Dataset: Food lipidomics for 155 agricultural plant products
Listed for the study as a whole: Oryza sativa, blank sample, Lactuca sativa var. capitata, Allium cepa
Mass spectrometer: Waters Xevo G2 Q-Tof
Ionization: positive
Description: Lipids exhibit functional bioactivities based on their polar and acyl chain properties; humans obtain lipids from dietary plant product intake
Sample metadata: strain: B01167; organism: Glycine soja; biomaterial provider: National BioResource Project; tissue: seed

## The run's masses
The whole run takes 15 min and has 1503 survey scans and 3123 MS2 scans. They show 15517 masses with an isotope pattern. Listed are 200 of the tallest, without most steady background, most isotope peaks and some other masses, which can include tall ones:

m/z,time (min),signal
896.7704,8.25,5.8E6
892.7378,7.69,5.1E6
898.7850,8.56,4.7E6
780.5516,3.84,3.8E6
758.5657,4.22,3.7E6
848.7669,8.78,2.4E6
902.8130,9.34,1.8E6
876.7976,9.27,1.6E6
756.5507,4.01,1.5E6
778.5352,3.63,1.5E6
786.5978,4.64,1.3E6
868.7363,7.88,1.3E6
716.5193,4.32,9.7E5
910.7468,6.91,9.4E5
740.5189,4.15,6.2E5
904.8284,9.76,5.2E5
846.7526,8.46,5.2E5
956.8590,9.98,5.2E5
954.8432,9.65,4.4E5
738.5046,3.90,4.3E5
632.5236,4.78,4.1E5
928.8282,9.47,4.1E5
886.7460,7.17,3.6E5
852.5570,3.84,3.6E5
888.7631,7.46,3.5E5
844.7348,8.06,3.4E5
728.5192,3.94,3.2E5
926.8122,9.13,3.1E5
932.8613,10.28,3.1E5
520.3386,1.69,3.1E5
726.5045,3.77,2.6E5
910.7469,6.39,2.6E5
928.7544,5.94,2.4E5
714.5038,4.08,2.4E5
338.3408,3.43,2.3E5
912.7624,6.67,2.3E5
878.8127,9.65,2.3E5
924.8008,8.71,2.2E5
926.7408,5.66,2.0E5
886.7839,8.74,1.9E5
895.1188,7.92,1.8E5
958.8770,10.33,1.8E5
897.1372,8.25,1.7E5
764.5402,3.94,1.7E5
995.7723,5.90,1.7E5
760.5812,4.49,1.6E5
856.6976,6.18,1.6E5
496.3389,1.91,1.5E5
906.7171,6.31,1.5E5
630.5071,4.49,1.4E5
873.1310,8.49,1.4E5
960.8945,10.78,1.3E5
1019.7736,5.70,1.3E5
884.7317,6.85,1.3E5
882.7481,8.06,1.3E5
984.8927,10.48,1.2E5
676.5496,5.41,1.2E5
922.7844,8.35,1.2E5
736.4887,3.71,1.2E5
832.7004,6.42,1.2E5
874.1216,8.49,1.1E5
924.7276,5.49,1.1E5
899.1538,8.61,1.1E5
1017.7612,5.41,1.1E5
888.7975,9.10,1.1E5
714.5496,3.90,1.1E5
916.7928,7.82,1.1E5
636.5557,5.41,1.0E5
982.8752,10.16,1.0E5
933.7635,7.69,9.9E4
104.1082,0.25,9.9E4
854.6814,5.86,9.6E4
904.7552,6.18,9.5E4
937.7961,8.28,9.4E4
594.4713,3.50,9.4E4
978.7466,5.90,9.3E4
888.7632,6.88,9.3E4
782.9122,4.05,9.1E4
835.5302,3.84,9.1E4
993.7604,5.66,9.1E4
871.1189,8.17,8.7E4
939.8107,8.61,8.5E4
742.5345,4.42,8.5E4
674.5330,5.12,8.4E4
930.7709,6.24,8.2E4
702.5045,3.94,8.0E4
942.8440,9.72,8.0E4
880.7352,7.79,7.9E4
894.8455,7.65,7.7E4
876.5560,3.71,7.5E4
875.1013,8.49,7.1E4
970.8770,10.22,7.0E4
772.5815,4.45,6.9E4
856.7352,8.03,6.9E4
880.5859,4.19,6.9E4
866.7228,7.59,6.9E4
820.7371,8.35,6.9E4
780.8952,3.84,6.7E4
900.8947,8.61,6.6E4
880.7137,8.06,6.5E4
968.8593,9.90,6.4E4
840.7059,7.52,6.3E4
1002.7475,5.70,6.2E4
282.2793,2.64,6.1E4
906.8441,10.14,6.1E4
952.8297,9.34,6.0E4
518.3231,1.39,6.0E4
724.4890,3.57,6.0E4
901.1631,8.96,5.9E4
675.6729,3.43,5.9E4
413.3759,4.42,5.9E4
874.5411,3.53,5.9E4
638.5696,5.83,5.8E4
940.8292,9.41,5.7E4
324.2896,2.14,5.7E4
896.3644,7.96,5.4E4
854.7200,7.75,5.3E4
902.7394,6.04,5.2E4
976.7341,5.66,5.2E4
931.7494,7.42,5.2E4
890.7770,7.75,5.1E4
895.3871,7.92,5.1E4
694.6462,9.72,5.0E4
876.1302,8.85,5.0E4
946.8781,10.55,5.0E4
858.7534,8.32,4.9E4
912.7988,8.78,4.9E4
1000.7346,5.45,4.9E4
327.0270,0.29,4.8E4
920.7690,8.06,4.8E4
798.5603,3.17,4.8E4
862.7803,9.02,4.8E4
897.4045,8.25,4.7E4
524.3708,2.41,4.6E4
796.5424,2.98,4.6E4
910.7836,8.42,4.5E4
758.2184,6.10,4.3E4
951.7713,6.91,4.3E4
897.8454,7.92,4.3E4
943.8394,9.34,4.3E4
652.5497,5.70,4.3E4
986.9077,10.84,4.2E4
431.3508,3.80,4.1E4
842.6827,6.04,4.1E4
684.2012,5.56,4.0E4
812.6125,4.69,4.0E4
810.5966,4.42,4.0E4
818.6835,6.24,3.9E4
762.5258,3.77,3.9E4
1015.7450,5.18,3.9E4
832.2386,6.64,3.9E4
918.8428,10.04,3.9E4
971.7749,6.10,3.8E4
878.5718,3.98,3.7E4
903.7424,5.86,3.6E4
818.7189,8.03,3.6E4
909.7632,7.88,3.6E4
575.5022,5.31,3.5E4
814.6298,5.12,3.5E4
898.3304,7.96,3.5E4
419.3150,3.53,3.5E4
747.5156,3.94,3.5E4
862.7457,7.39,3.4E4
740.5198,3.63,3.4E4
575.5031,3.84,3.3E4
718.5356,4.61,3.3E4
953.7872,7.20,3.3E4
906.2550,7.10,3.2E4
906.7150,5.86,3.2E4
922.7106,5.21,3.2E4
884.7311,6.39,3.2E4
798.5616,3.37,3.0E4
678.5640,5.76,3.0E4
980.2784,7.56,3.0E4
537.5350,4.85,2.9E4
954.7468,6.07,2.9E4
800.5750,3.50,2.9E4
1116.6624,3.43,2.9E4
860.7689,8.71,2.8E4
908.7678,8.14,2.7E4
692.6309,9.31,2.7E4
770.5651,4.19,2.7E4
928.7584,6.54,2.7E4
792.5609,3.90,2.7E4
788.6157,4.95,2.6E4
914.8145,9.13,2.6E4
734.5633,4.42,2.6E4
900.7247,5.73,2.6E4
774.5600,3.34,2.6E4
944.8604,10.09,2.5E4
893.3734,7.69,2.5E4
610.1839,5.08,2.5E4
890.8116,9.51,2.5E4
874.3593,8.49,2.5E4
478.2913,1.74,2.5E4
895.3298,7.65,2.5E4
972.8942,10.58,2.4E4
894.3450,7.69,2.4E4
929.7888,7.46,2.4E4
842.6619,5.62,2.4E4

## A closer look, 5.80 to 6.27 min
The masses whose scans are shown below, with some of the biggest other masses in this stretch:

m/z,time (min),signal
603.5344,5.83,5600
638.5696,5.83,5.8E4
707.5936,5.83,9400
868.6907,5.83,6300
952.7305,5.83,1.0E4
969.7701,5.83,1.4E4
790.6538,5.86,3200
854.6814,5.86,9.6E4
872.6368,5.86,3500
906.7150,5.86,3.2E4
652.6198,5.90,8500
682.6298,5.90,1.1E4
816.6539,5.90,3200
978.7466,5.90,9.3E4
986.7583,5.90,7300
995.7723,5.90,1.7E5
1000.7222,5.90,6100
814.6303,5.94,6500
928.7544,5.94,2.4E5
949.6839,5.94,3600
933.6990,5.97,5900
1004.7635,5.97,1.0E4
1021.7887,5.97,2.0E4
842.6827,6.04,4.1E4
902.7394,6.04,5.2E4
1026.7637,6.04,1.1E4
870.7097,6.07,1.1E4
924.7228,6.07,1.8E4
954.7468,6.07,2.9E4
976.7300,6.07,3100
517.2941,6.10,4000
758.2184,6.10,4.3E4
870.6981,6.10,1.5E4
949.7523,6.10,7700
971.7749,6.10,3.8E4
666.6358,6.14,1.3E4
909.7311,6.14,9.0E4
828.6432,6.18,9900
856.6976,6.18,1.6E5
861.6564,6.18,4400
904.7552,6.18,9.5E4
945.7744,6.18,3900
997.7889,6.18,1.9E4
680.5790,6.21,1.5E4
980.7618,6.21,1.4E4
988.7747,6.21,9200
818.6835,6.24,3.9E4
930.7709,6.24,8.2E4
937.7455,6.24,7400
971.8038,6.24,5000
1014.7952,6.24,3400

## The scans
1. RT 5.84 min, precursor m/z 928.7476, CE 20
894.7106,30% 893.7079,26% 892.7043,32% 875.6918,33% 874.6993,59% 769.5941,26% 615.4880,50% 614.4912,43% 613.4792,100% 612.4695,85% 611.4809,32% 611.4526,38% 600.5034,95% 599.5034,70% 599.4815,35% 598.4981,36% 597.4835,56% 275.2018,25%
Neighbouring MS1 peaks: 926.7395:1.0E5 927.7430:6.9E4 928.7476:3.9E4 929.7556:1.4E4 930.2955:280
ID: Composition C57H100NO8+; not identified further. Estimated probability 0.95. Class: Glycerolipids. What was isolated is the M+2 isotope of that ion.

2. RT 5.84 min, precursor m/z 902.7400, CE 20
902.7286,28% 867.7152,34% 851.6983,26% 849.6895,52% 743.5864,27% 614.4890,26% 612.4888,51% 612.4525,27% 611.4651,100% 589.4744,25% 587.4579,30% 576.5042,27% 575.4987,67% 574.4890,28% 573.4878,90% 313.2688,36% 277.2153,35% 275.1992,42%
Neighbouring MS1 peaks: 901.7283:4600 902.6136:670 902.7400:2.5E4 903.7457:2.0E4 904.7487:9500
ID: Composition C55H100NO8+; not identified further. Estimated probability 0.96. Class: Glycerolipids. A better scan would help confirm this.
Annotated peaks: 277.2153: C18H29O2+; 573.4878: C37H65O4+; 612.4525: C34H62NO8+; 612.4888: C35H66NO7+; 743.5864: C46H79O7+; 867.7152: C55H95O7+ (H2O + NH3 lost)

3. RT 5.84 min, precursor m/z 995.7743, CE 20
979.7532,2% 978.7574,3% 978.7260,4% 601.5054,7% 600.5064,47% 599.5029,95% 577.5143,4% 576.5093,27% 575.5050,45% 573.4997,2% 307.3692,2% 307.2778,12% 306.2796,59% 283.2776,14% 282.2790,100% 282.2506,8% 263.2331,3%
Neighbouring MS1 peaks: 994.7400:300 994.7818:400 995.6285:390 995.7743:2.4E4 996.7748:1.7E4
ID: C57H108N2O9P+; most likely C57H104NO9P as [M+NH4]+. No structure assigned. Estimated probability 0.77.
Annotated peaks: 282.2790: C18H36NO+; 283.2776: C17H35N2O+; 306.2796: C20H36NO+

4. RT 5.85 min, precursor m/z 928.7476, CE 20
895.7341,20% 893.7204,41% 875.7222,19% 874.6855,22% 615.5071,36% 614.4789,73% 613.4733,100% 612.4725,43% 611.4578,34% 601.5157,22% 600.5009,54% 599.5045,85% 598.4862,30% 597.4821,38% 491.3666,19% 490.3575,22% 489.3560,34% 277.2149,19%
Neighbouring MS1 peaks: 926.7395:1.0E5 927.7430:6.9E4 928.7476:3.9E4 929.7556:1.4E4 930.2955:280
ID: Composition C57H100NO8+; not identified further. Estimated probability 0.93. Class: Glycerolipids. What was isolated is the M+2 isotope of that ion.

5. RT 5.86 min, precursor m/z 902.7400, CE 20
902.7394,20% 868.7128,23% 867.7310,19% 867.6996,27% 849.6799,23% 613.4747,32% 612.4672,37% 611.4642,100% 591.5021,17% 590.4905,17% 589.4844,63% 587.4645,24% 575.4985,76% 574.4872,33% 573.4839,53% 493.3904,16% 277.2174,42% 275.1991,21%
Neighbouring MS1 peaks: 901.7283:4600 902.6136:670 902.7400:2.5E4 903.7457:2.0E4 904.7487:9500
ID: Composition C55H100NO8+; not identified further. Estimated probability 0.96. Class: Glycerolipids. A better scan would help confirm this.
Annotated peaks: 277.2174: C18H29O2+; 493.3904: C30H53O5+; 574.4872: C36H64NO4+; 587.4645: C37H63O5+; 589.4844: C37H65O5+; 591.5021: C37H67O5+; 613.4747: C35H65O8+; 868.7128: C54H94NO7+; 902.7394: C55H100NO8+ (precursor)

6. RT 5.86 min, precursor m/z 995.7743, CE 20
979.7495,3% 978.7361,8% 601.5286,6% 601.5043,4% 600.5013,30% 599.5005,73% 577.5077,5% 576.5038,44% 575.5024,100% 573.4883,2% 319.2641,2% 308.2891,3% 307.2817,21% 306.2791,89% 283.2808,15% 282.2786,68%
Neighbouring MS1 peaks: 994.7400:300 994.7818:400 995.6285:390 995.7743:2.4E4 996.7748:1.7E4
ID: C57H108N2O9P+; most likely C57H104NO9P as [M+NH4]+. No structure assigned. A better scan would help confirm this. Estimated probability 0.89.
Annotated peaks: 282.2786: C18H36NO+; 306.2791: C20H36NO+

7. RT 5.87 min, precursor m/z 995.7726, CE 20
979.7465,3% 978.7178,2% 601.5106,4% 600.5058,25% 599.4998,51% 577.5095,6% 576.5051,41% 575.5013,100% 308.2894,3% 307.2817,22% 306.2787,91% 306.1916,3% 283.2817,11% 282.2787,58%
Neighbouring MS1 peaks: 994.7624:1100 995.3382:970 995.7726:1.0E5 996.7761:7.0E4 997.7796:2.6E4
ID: C57H108N2O9P+; most likely C57H104NO9P as [M+NH4]+. No structure assigned. Estimated probability 0.93. Class: Glycerophospholipids.
Annotated peaks: 282.2787: C18H36NO+; 306.2787: C20H36NO+

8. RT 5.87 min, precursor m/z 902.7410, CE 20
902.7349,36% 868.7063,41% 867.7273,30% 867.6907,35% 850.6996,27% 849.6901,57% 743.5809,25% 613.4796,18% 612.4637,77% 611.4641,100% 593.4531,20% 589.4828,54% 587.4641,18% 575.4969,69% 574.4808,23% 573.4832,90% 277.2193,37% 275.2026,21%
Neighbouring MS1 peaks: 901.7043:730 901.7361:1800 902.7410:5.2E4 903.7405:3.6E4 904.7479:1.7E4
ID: Composition C55H100NO8+; not identified further. Estimated probability 0.96. Class: Glycerolipids. A better scan would help confirm this.
Annotated peaks: 275.2026: C18H27O2+; 277.2193: C18H29O2+; 589.4828: C37H65O5+; 743.5809: C46H79O7+; 850.6996: C54H92NO6+; 868.7063: C54H94NO7+

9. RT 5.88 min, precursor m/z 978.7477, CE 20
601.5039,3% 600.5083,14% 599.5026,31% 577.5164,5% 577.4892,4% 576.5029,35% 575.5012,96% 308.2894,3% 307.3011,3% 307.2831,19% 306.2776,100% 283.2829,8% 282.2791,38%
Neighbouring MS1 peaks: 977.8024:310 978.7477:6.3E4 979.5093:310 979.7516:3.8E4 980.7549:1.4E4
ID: Comes out with scan 3, and together they fit one molecule, C57H104NO9P, as [M+NH4]+ there and [M+H]+ here. That would make the ion C57H105NO9P+.
Possible structures for C57H104NO9P [M+H]+ (probability): 0.45 CCCCCC=CCC=CCCCCCCCC(=O)NCCOP(=O)(O)OCC(COC(=O)CCCCCCCCCCCCCCC)OC(=O)CCCCCCCC=CCC=CCCCCC; 0.25 CCCCCC=CCC=CCCCCCCCC(=O)NCCOP(=O)(O)OCC(COC(=O)CCCCCCCC=CCC=CCCCCC)OC(=O)CCCCCCCCCCCCCCC; 0.30 something else
Annotated peaks: 282.2791: C18H36NO+

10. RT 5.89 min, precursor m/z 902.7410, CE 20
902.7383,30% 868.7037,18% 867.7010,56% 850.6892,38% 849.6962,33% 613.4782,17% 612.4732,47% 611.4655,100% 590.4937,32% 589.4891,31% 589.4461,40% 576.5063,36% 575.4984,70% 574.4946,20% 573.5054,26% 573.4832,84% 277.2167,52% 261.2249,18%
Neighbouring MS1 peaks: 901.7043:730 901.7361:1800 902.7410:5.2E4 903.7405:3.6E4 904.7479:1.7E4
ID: Best ion formula, uncertain: C55H100NO8+. Estimated probability 0.79.
Annotated peaks: 277.2167: C18H29O2+; 576.5063: C36H66NO4+; 589.4461: C36H61O6+; 589.4891: C37H65O5+; 849.6962: C55H93O6+ (2 H2O + NH3 lost); 850.6892: C54H92NO6+; 902.7383: C55H100NO8+ (precursor)

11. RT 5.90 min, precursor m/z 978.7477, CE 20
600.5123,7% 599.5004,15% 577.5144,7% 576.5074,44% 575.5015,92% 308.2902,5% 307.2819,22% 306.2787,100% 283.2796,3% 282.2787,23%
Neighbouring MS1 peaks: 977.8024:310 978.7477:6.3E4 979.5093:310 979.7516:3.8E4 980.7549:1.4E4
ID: Appears at about the same time as scan 3, and together they fit one molecule, C57H104NO9P, as [M+NH4]+ there and [M+H]+ here. That would make the ion C57H105NO9P+.
Possible structures for C57H104NO9P [M+H]+ (probability): 0.45 CCCCCC=CCC=CCCCCCCCC(=O)NCCOP(=O)(O)OCC(COC(=O)CCCCCCCCCCCCCCC)OC(=O)CCCCCCCC=CCC=CCCCCC; 0.25 CCCCCC=CCC=CCCCCCCCC(=O)NCCOP(=O)(O)OCC(COC(=O)CCCCCCCC=CCC=CCCCCC)OC(=O)CCCCCCCCCCCCCCC; 0.30 something else
Annotated peaks: 282.2787: C18H36NO+; 306.2787: C20H36NO+; 600.5123: C35H71NO4P+

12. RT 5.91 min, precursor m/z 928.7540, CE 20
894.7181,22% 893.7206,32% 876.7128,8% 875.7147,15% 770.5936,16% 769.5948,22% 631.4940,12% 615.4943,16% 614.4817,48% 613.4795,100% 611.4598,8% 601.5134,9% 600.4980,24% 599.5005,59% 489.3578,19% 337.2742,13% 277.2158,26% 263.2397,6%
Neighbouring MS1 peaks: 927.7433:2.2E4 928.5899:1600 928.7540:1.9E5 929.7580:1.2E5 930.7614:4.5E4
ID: Composition C57H102NO8+; not identified further. Estimated probability 0.97.
Annotated peaks: 263.2397: C18H31O+; 277.2158: C18H29O2+; 337.2742: C21H37O3+; 600.4980: C38H66NO4+; 611.4598: C35H63O8+; 631.4940: C39H67O6+; 769.5948: C48H81O7+; 770.5936: C47H80NO7+; 875.7147: C57H95O6+ (2 H2O + NH3 lost); 876.7128: C56H94NO6+; 893.7206: C57H97O7+ (H2O + NH3 lost); 894.7181: C56H96NO7+

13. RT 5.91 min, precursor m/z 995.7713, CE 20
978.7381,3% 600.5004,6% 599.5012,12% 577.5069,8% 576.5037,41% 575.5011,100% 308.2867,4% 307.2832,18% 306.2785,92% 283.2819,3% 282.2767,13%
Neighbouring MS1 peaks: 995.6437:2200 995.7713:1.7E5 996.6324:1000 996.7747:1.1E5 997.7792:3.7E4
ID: C57H108N2O9P+; most likely C57H104NO9P as [M+NH4]+. No structure assigned. Estimated probability 0.95.
Annotated peaks: 306.2785: C20H36NO+; 600.5004: C38H66NO4+

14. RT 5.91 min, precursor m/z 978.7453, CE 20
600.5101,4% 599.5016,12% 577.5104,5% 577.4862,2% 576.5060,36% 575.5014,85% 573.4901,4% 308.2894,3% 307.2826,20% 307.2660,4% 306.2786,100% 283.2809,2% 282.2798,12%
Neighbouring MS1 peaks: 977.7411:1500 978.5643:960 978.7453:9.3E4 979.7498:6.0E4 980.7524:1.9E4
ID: Appears at about the same time as scan 3, and together they fit one molecule, C57H104NO9P, as [M+NH4]+ there and [M+H]+ here. So this ion is probably C57H105NO9P+.
Possible structures for C57H104NO9P [M+H]+ (probability): 0.45 CCCCCC=CCC=CCCCCCCCC(=O)NCCOP(=O)(O)OCC(COC(=O)CCCCCCCCCCCCCCC)OC(=O)CCCCCCCC=CCC=CCCCCC; 0.25 CCCCCC=CCC=CCCCCCCCC(=O)NCCOP(=O)(O)OCC(COC(=O)CCCCCCCC=CCC=CCCCCC)OC(=O)CCCCCCCCCCCCCCC; 0.30 something else
Annotated peaks: 282.2798: C18H36NO+; 306.2786: C20H36NO+; 307.2660: C20H35O2+; 600.5101: C35H71NO4P+

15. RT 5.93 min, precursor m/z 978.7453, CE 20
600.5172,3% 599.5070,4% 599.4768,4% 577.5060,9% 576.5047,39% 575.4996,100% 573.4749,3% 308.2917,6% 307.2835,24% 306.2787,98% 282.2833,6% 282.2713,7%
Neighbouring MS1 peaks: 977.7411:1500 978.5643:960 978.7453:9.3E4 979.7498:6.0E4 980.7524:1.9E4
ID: Comes out with scan 3, and together they fit one molecule, C57H104NO9P, as [M+NH4]+ there and [M+H]+ here. That would make the ion C57H105NO9P+.
Possible structures for C57H104NO9P [M+H]+ (probability): 0.45 CCCCCC=CCC=CCCCCCCCC(=O)NCCOP(=O)(O)OCC(COC(=O)CCCCCCCCCCCCCCC)OC(=O)CCCCCCCC=CCC=CCCCCC; 0.25 CCCCCC=CCC=CCCCCCCCC(=O)NCCOP(=O)(O)OCC(COC(=O)CCCCCCCC=CCC=CCCCCC)OC(=O)CCCCCCCCCCCCCCC; 0.30 something else
Annotated peaks: 306.2787: C20H36NO+

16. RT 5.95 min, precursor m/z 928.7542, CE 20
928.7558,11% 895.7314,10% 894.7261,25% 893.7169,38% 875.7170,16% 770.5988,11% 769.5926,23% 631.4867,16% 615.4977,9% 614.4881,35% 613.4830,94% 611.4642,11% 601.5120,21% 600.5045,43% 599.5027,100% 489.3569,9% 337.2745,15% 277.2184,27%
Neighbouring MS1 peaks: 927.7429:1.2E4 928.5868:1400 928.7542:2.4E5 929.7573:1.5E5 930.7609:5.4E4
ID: Composition C57H102NO8+; not identified further. Estimated probability 0.97.
Annotated peaks: 277.2184: C18H29O2+; 337.2745: C21H37O3+; 599.5027: C39H67O4+; 613.4830: C39H65O5+; 615.4977: C39H67O5+; 875.7170: C57H95O6+ (2 H2O + NH3 lost); 894.7261: C56H96NO7+; 928.7558: C57H102NO8+ (precursor)

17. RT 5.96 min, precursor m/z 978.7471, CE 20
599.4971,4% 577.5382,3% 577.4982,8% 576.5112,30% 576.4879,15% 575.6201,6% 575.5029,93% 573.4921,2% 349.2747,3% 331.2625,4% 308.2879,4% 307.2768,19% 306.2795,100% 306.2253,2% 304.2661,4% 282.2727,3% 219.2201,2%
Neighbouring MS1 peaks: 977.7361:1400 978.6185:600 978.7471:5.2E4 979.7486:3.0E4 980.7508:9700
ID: Elutes with scan 3, and together they fit one molecule, C57H104NO9P, as [M+NH4]+ there and [M+H]+ here. The ion is then C57H105NO9P+.
Possible structures for C57H104NO9P [M+H]+ (probability): 0.45 CCCCCC=CCC=CCCCCCCCC(=O)NCCOP(=O)(O)OCC(COC(=O)CCCCCCCCCCCCCCC)OC(=O)CCCCCCCC=CCC=CCCCCC; 0.25 CCCCCC=CCC=CCCCCCCCC(=O)NCCOP(=O)(O)OCC(COC(=O)CCCCCCCC=CCC=CCCCCC)OC(=O)CCCCCCCCCCCCCCC; 0.30 something else
Annotated peaks: 306.2795: C20H36NO+; 331.2625: C22H35O2+; 575.6201: C40H79O+; 576.5112: C33H71NO4P+

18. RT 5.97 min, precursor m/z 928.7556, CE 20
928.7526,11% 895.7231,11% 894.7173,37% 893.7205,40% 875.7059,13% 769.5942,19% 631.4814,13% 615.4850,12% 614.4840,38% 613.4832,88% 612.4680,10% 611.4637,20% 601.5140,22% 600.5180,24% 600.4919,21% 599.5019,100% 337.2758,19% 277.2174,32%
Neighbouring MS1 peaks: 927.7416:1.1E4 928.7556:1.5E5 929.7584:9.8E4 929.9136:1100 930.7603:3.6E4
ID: Composition C57H102NO8+; not identified further. Estimated probability 0.97.
Annotated peaks: 277.2174: C18H29O2+; 337.2758: C21H37O3+; 599.5019: C39H67O4+; 600.5180: C35H70NO6+; 612.4680: C38H62NO5+; 613.4832: C39H65O5+; 893.7205: C57H97O7+ (H2O + NH3 lost); 894.7173: C56H96NO7+

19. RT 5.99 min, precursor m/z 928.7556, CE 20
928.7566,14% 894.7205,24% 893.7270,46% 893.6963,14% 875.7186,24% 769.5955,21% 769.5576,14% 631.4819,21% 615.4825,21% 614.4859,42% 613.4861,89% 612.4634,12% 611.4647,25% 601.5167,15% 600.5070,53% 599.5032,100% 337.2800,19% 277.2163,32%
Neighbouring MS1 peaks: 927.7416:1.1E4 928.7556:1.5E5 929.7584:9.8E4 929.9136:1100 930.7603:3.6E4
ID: Composition C57H102NO8+; not identified further. Estimated probability 0.97.
Annotated peaks: 277.2163: C18H29O2+; 599.5032: C39H67O4+; 601.5167: C39H69O4+; 611.4647: C39H63O5+; 612.4634: C38H62NO5+; 613.4861: C39H65O5+; 614.4859: C38H64NO5+; 615.4825: C35H67O8+; 769.5955: C48H81O7+; 875.7186: C57H95O6+ (2 H2O + NH3 lost); 893.7270: C57H97O7+ (H2O + NH3 lost); 894.7205: C56H96NO7+; 928.7566: C57H102NO8+ (precursor)

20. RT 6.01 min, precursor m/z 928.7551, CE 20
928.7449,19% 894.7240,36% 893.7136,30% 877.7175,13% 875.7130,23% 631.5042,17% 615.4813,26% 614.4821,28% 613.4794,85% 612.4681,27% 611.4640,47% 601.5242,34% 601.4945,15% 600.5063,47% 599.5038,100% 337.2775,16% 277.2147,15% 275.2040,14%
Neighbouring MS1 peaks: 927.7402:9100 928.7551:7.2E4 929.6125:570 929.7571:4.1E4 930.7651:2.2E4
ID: Composition C57H102NO8+; not identified further. Estimated probability 0.97.
Annotated peaks: 275.2040: C18H27O2+; 599.5038: C39H67O4+; 601.5242: C39H69O4+; 612.4681: C38H62NO5+; 875.7130: C57H95O6+ (2 H2O + NH3 lost); 894.7240: C56H96NO7+

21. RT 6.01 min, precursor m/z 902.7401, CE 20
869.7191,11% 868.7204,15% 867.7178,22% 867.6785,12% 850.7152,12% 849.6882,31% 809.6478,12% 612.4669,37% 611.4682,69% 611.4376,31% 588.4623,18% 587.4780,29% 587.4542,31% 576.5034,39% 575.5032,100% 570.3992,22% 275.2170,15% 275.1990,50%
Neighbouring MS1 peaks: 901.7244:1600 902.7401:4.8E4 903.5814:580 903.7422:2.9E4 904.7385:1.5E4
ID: Composition C55H100NO8+; not identified further. Estimated probability 0.98.
Annotated peaks: 570.3992: C31H56NO8+; 575.5032: C37H67O4+; 576.5034: C36H66NO4+; 587.4542: C33H63O8+; 850.7152: C51H96NO8+ (C4H4 lost); 867.7178: C55H95O7+ (H2O + NH3 lost)

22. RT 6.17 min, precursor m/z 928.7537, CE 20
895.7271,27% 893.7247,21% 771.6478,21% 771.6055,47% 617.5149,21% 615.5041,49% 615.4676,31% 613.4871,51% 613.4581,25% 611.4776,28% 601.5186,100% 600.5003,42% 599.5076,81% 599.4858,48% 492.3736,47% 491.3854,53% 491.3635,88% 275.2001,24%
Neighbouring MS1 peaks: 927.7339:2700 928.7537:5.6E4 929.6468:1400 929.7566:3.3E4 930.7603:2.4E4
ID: Best ion formula, uncertain: C57H102NO8+. Estimated probability 0.54.
Annotated peaks: 275.2001: C18H27O2+; 492.3736: C29H50NO5+; 599.4858: C35H67O7+; 599.5076: C39H67O4+; 600.5003: C38H66NO4+; 601.5186: C39H69O4+; 613.4871: C39H65O5+; 615.4676: C38H63O6+; 615.5041: C39H67O5+; 617.5149: C39H69O5+; 771.6478: C49H87O6+; 893.7247: C57H97O7+ (H2O + NH3 lost)

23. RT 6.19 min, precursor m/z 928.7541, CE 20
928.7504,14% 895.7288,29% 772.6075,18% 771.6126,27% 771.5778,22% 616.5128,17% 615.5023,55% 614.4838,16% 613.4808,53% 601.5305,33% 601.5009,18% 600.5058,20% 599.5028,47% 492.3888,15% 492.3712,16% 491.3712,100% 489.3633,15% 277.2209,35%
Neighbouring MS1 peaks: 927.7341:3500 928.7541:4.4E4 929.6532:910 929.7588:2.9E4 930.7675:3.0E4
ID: Composition C57H102NO8+; not identified further. Estimated probability 0.95. Class: Glycerolipids. A better scan would help confirm this.
Annotated peaks: 492.3712: C29H50NO5+; 599.5028: C39H67O4+; 613.4808: C39H65O5+; 615.5023: C39H67O5+; 616.5128: C35H70NO7+; 771.5778: C47H79O8+; 771.6126: C48H83O7+; 772.6075: C47H82NO7+

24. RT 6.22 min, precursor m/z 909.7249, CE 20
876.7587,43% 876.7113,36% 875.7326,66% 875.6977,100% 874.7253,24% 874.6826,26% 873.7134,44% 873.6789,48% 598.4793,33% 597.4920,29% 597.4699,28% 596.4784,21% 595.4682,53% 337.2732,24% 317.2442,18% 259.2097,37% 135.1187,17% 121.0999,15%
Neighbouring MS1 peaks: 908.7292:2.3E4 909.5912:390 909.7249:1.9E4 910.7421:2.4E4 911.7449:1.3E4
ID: Best ion formula, uncertain: C56H97N2O7+. Estimated probability 0.53.
Annotated peaks: 135.1187: C10H15+; 317.2442: C16H33N2O4+; 595.4682: C34H63N2O6+; 597.4920: C39H65O4+; 873.7134: C56H93N2O5+ (2 H2O lost); 875.6977: C55H91N2O6+

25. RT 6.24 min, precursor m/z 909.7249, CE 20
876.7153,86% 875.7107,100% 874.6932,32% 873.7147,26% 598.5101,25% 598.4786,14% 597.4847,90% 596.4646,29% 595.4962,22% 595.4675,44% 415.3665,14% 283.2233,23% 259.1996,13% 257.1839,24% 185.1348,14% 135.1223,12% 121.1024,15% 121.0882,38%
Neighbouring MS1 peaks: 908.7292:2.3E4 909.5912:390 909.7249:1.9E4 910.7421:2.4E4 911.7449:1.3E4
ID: Losses from the precursor: H2O + NH3 to 874.6932, 2 H2O to 873.7147. Low-mass fragments fit 121.1024 C9H13+. No formula scored well. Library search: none.

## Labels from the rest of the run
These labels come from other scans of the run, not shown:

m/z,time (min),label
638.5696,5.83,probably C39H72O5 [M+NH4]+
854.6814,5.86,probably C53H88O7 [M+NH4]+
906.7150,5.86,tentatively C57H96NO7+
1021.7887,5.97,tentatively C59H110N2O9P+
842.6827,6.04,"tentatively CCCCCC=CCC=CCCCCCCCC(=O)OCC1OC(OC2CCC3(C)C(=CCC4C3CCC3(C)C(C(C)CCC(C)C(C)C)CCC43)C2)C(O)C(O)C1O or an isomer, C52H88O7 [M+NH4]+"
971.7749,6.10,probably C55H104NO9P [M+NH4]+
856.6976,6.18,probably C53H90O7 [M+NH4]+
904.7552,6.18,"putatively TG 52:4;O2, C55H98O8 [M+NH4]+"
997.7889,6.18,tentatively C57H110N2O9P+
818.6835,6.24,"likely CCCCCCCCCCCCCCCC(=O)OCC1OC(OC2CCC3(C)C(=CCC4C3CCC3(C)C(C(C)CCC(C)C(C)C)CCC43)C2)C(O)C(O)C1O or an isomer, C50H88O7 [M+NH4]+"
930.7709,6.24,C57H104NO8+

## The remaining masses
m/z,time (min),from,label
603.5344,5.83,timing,probably [M+H-H2O]+ of the molecule that gives 638.5696 (C39H72O5)
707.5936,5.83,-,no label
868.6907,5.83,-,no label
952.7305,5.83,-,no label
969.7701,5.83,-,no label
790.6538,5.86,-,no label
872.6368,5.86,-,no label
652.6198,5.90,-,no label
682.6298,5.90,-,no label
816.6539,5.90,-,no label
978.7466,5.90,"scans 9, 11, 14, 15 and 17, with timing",probably [M+H]+ of the molecule that gives 995.7723 (C57H104NO9P)
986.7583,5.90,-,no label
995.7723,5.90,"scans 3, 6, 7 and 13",probably C57H104NO9P [M+NH4]+
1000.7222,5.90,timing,probably [M+Na]+ of the molecule that gives 995.7723 (C57H104NO9P)
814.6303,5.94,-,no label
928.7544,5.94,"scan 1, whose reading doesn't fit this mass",no label
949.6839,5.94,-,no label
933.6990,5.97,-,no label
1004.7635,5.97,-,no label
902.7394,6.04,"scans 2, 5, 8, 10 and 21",probably C55H100NO8+
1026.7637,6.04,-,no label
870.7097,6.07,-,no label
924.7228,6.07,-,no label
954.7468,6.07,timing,probably [M+H]+ of the molecule that gives 971.7749 (C55H104NO9P)
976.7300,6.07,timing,probably [M+Na]+ of the molecule that gives 971.7749 (C55H104NO9P)
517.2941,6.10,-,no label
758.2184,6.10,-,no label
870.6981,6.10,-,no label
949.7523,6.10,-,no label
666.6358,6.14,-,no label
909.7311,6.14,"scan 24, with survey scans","probably an isotope peak of 908.7289, and not the ion that its scan alone suggests"
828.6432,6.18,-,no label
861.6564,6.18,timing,probably [M+Na]+ of the molecule that gives 856.6976 (C53H90O7)
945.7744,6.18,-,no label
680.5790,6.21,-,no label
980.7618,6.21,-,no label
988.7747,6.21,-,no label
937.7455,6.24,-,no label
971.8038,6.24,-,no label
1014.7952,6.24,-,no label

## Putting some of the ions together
- At 5.83 min, 2 masses probably come from one molecule, C39H72O5: 638.5696 [M+NH4]+ and 603.5344 [M+H-H2O]+.
- At 5.90 min, 3 masses probably come from one molecule, C57H104NO9P: 995.7723 [M+NH4]+, 978.7466 [M+H]+ and 1000.7222 [M+Na]+.
- At 6.10 min, 3 masses probably come from one molecule, C55H104NO9P: 971.7749 [M+NH4]+, 954.7468 [M+H]+ and 976.7300 [M+Na]+.
- At 6.18 min, 2 masses probably come from one molecule, C53H90O7: 856.6976 [M+NH4]+ and 861.6564 [M+Na]+.